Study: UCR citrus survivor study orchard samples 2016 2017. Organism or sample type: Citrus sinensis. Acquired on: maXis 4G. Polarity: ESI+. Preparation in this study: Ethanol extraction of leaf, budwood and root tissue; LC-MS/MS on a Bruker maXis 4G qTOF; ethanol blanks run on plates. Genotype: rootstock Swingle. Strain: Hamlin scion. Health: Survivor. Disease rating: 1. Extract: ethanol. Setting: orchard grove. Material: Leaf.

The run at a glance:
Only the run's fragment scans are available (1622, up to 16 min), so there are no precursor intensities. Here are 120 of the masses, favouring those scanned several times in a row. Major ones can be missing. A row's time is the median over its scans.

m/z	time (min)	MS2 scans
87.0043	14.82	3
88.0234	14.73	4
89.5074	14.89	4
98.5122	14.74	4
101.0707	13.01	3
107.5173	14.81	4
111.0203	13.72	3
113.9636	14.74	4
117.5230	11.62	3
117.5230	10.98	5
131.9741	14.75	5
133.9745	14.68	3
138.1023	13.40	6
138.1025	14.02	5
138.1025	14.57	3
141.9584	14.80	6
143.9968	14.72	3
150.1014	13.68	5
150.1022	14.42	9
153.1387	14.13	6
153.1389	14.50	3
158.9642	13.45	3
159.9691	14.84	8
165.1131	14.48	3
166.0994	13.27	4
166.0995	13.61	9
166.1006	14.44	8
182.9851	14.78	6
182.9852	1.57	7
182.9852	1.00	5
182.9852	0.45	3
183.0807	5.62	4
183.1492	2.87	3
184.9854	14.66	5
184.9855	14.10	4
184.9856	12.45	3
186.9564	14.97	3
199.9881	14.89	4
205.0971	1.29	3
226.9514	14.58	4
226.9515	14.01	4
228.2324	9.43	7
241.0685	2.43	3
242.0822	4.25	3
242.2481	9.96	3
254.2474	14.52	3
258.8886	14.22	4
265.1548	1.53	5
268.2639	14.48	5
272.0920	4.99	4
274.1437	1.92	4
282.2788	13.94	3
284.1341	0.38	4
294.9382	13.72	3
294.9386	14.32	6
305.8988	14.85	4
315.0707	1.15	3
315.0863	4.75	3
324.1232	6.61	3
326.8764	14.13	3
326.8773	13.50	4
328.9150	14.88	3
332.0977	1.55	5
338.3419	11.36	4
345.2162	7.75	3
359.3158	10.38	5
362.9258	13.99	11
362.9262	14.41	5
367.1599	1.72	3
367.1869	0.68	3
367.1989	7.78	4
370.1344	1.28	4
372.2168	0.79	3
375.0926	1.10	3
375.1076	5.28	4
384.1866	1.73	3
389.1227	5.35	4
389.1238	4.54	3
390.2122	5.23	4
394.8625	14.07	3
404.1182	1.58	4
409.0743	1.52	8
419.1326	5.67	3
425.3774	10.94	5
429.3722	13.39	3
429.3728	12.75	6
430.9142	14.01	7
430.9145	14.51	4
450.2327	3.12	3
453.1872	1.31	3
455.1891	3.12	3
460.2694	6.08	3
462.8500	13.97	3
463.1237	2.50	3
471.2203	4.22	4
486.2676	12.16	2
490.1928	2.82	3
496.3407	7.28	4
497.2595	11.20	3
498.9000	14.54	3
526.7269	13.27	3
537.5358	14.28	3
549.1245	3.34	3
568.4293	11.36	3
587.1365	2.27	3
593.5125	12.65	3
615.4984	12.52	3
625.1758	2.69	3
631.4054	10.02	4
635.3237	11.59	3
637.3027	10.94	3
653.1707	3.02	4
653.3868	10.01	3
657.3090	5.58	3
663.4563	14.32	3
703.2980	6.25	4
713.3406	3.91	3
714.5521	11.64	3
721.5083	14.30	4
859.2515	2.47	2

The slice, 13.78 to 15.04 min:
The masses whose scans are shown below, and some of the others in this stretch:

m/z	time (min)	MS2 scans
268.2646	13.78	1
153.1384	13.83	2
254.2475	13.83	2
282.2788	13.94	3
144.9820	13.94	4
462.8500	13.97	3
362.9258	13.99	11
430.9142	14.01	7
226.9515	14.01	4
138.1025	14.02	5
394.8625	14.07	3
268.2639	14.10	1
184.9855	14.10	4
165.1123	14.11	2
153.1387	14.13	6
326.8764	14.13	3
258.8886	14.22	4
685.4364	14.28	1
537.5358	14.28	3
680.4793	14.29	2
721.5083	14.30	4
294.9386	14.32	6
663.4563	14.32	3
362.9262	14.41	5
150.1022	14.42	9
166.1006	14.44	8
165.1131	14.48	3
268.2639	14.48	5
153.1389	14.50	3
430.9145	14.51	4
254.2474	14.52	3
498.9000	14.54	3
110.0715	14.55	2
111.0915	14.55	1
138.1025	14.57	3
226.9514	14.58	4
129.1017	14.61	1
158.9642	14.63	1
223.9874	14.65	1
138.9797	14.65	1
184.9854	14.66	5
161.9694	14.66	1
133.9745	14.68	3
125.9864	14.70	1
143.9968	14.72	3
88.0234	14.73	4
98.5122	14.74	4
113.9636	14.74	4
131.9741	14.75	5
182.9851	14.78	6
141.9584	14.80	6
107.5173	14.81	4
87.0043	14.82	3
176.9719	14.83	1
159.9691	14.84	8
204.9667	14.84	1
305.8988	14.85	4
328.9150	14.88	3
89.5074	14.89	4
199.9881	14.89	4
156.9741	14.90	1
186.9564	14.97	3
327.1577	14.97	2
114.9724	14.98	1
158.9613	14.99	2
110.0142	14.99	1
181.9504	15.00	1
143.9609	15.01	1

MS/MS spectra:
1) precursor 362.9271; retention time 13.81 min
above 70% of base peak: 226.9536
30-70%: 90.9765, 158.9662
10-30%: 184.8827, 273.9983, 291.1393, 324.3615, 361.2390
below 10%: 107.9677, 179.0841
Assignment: Reads as salt cluster ion.

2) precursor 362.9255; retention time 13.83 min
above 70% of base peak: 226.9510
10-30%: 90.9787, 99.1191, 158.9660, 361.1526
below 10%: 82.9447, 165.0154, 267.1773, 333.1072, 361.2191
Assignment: Reads as salt cluster ion. A better scan would help confirm this.

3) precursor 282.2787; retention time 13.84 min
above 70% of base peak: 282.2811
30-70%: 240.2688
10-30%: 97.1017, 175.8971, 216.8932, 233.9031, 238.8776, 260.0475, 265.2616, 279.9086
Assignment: Best ion formula, uncertain: C18H36NO+.

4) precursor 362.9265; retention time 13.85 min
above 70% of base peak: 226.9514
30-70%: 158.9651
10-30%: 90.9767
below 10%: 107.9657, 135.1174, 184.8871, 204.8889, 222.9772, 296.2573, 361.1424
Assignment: Reads as salt cluster ion.

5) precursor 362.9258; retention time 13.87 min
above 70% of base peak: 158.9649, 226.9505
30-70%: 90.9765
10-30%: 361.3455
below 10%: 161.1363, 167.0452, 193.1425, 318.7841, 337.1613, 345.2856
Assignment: Reads as salt cluster ion.

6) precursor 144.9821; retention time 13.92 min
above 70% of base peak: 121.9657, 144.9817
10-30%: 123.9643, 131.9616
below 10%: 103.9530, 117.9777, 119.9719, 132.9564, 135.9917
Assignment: Reads as inorganic or metal-containing ion.

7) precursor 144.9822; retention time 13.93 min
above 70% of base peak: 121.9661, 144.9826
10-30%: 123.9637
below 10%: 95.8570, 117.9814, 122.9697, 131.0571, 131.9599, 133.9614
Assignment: Reads as inorganic or metal-containing ion.

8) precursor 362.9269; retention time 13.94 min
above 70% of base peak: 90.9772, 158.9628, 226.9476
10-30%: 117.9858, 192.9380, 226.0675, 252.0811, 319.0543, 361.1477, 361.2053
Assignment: Reads as salt cluster ion.

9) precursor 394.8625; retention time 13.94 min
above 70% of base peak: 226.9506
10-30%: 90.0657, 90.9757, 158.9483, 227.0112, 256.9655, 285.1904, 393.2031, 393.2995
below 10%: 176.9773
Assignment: Probably not a sample metabolite as such: salt cluster ion, C3H7O8Cl2Na5K+. A better scan would help confirm this.

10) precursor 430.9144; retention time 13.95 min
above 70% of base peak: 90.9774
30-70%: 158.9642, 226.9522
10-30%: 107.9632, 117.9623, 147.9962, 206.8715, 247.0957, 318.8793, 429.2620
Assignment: Reads as salt cluster ion. A better scan would help confirm this.

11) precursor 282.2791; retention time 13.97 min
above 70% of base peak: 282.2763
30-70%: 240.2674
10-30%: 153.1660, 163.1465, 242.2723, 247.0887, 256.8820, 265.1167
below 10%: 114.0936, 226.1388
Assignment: Ion formula C18H36NO+; adduct and structure open.

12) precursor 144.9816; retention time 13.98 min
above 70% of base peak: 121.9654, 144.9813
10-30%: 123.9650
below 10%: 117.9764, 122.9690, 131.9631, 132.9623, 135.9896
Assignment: Reads as inorganic or metal-containing ion.

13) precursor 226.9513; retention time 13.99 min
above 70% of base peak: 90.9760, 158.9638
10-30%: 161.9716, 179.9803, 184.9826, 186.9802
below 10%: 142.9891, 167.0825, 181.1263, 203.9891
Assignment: Reads as salt cluster ion.

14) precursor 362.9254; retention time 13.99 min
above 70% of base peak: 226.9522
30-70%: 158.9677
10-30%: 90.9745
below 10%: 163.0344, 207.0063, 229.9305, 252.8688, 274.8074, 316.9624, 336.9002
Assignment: Reads as salt cluster ion. A better scan would help confirm this.

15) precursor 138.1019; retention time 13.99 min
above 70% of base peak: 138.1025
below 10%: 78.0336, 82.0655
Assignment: C7H12N3+; most likely C7H11N3 as [M+H]+. No structure assigned. A better scan would help confirm this.
Structure candidates for C7H11N3 [M+H]+, most likely first:
  3-methyl-4-propan-2-ylidene-1H-pyrazol-5-imine, CC1=NNC(=N)C1=C(C)C: 9%
  4,6,6-trimethyl-1,3,5-triazepine, CC1=NC(C)(C)C=NC=N1: 5%
  5-methylidene-2-prop-1-en-2-yl-1H-pyrazol-3-amine, C=C1C=C(N)N(C(=C)C)N1: 3%
  other: 83%
Fragment ions:
  78.0336 = C5H4N+ loss of C2H8N2
  82.0655 = C5H8N+ loss of C2H4N2
  138.1025 = C7H12N3+ precursor

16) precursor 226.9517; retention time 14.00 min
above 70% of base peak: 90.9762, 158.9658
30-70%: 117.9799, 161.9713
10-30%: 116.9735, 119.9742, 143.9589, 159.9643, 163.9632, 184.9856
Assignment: Reads as salt cluster ion.

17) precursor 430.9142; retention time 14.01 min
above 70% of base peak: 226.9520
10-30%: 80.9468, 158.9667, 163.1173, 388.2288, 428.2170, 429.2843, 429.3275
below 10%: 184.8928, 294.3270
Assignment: Reads as salt cluster ion. A better scan would help confirm this.

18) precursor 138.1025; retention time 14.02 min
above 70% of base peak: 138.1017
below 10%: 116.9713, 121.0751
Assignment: Ion formula C7H12N3+; adduct and structure open. A better scan would help confirm this.

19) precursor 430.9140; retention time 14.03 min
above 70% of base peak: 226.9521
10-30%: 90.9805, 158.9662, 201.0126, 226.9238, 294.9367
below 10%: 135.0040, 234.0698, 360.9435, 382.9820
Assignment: Reads as salt cluster ion. A better scan would help confirm this.

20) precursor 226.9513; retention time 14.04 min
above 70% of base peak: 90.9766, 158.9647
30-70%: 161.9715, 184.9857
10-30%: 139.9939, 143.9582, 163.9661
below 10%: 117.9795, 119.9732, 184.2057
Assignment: Reads as salt cluster ion.

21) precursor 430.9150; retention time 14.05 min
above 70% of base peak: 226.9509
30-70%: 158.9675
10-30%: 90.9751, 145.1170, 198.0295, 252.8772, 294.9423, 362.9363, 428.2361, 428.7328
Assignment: Reads as salt cluster ion. A better scan would help confirm this.

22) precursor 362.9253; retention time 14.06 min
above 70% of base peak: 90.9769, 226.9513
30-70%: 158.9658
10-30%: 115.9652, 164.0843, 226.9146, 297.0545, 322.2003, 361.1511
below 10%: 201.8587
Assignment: Reads as salt cluster ion. A better scan would help confirm this.

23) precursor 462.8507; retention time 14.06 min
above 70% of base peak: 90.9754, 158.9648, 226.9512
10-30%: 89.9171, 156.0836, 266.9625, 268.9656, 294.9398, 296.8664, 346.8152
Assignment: Reads as inorganic or metal-containing ion. A better scan would help confirm this.

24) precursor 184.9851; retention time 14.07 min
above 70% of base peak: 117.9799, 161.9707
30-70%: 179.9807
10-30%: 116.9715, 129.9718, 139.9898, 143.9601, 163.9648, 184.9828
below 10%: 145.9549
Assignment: Reads as inorganic or metal-containing ion.

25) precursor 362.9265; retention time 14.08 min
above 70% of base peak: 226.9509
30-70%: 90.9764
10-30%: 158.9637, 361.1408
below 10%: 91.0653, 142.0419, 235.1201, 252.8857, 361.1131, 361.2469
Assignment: Reads as salt cluster ion.

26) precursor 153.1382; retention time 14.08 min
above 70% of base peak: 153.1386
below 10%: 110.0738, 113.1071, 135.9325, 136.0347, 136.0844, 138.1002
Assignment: Best ion formula, uncertain: C9H17N2+.

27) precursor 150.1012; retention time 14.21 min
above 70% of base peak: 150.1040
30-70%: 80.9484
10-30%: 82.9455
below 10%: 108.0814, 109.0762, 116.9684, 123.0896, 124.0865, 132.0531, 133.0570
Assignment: Precursor loses HCN to 123.0896. Fragments with one fitting formula: 109.0762 C6H9N2+. No confident formula. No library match.

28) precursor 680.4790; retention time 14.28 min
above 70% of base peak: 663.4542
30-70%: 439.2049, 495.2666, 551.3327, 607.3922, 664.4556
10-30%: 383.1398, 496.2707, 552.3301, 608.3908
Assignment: Likely Tris(2,4-di-tert-butylphenyl)phosphate, CC(C)(C)c1ccc(OP(=O)(Oc2ccc(C(C)(C)C)cc2C(C)(C)C)Oc2ccc(C(C)(C)C)cc2C(C)(C)C)c(C(C)(C)C)c1 (C42H63O4P, [M+NH4]+). Class: Organic phosphoric acids and derivatives.
Structure candidates for C42H63O4P [M+NH4]+, most likely first:
  Tris(2,4-di-tert-butylphenyl)phosphate, CC(C)(C)c1ccc(OP(=O)(Oc2ccc(C(C)(C)C)cc2C(C)(C)C)Oc2ccc(C(C)(C)C)cc2C(C)(C)C)c(C(C)(C)C)c1: 78%
  other: 22%
Fragment ions:
  383.1398 = C22H24O4P+
  439.2049 = C26H32O4P+
  495.2666 = C30H40O4P+
  607.3922 = C38H56O4P+ loss of C4H11N
  608.3908 = C37H55NO4P+ loss of C5H12
  663.4542 = C42H64O4P+ loss of NH3

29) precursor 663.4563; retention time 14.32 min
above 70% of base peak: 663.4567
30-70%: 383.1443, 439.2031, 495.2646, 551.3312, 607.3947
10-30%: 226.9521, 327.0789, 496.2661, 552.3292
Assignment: Elutes with scan 28, and together they fit one molecule, C42H63O4P, as [M+NH4]+ there and [M+H]+ here. Level 3: C42H63O4P | [M+H]+ | Tris(2,4-di-tert-butylphenyl)phosphate or isomer | CC(C)(C)c1ccc(OP(=O)(Oc2ccc(C(C)(C)C)cc2C(C)(C)C)Oc2ccc(C(C)(C)C)cc2C(C)(C)C)c(C(C)(C)C)c1.
Fragment ions:
  439.2031 = C26H32O4P+
  495.2646 = C30H40O4P+
  551.3312 = C34H48O4P+
  607.3947 = C38H56O4P+ loss of C4H8
  663.4567 = C42H64O4P+ precursor

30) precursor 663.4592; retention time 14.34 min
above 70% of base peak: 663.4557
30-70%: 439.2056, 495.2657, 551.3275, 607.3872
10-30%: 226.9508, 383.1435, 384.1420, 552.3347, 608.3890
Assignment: Appears at about the same time as scan 28, and together they fit one molecule, C42H63O4P, as [M+NH4]+ there and [M+H]+ here. Tentative: Tris(2,4-di-tert-butylphenyl)phosphate (C42H63O4P, [M+H]+), CC(C)(C)c1ccc(OP(=O)(Oc2ccc(C(C)(C)C)cc2C(C)(C)C)Oc2ccc(C(C)(C)C)cc2C(C)(C)C)c(C(C)(C)C)c1, or a close isomer. (Organic phosphoric acids and derivatives).
Fragment ions:
  383.1435 = C22H24O4P+
  439.2056 = C26H32O4P+
  495.2657 = C30H40O4P+
  551.3275 = C34H48O4P+
  607.3872 = C38H56O4P+ loss of C4H8
  663.4557 = C42H64O4P+ precursor

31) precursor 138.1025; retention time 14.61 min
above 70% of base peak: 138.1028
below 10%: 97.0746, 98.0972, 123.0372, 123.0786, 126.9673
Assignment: Ion formula C7H12N3+; adduct and structure open.
Fragment ions:
  97.0746 = C5H9N2+ loss of C2H3N
  98.0972 = C6H12N+ loss of CN2
  138.1028 = C7H12N3+ precursor

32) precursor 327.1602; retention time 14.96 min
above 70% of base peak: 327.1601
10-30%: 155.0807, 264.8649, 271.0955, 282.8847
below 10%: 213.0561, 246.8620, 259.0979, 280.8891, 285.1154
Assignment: Best ion formula, uncertain: C20H23O4+. A better scan would help confirm this.

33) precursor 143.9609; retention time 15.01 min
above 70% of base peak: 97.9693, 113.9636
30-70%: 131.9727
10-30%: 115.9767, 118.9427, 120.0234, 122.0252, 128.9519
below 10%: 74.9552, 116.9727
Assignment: Reads as inorganic or metal-containing ion.

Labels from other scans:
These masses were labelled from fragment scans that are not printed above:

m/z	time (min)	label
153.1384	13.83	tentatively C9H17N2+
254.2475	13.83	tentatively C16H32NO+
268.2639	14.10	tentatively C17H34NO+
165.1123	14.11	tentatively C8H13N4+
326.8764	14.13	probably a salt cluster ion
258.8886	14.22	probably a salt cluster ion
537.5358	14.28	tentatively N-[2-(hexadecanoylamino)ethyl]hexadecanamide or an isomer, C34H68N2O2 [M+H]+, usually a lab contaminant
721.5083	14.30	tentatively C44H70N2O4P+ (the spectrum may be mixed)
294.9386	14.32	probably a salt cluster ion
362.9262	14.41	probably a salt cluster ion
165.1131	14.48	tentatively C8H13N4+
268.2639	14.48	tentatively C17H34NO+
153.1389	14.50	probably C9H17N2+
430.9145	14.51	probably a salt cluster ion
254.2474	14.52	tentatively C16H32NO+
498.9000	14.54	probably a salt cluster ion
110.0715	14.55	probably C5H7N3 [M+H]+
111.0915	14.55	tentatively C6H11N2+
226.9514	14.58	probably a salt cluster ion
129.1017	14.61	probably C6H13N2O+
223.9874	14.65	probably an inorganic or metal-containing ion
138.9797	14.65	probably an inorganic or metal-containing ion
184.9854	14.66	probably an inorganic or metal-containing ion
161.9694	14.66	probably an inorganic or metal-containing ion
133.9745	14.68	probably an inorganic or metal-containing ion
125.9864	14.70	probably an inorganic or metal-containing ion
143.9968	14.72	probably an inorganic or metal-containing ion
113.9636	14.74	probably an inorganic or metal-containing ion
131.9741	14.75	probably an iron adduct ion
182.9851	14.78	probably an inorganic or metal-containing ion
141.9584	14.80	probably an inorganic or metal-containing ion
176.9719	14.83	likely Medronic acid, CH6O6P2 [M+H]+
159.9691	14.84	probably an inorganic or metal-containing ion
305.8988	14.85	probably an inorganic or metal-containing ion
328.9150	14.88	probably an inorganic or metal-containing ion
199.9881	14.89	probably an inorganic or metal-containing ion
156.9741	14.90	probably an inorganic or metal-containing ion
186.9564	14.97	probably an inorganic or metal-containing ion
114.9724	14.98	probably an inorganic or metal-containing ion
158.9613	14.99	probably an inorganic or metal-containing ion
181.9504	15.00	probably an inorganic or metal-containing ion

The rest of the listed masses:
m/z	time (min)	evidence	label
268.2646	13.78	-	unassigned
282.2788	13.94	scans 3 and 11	tentatively C18H36NO+
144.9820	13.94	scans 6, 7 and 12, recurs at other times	probably an inorganic or metal-containing ion (perhaps background, or a peak's tail)
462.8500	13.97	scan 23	probably an inorganic or metal-containing ion
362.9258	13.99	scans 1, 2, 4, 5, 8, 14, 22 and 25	probably a salt cluster ion
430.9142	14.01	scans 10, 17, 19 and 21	probably a salt cluster ion
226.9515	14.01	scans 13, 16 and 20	probably a salt cluster ion
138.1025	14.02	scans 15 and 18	probably C7H11N3 [M+H]+
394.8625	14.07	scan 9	probably a salt cluster ion
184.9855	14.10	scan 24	probably an inorganic or metal-containing ion
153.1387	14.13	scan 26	tentatively C9H17N2+
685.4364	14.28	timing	probably [M+Na]+ of the molecule that gives 680.4793 (likely Tris(2,4-di-tert-butylphenyl)phosphate), usually a lab contaminant
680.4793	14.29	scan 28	likely Tris(2,4-di-tert-butylphenyl)phosphate, C42H63O4P [M+NH4]+, usually a lab contaminant
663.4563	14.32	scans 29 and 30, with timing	probably [M+H]+ of the molecule that gives 680.4793 (likely Tris(2,4-di-tert-butylphenyl)phosphate), usually a lab contaminant
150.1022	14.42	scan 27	unassigned
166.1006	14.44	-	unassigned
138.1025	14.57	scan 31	C7H12N3+
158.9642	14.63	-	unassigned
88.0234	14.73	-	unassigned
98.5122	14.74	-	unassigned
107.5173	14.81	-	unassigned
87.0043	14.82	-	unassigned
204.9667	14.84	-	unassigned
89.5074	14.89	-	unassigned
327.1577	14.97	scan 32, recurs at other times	tentatively C20H23O4+ (perhaps background, or a peak's tail)
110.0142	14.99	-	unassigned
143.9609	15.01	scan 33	probably an inorganic or metal-containing ion

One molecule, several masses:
- At 14.29 min, 3 masses probably come from one molecule, likely Tris(2,4-di-tert-butylphenyl)phosphate (C42H63O4P), usually a lab contaminant: 680.4793 [M+NH4]+, 663.4563 [M+H]+ and 685.4364 [M+Na]+.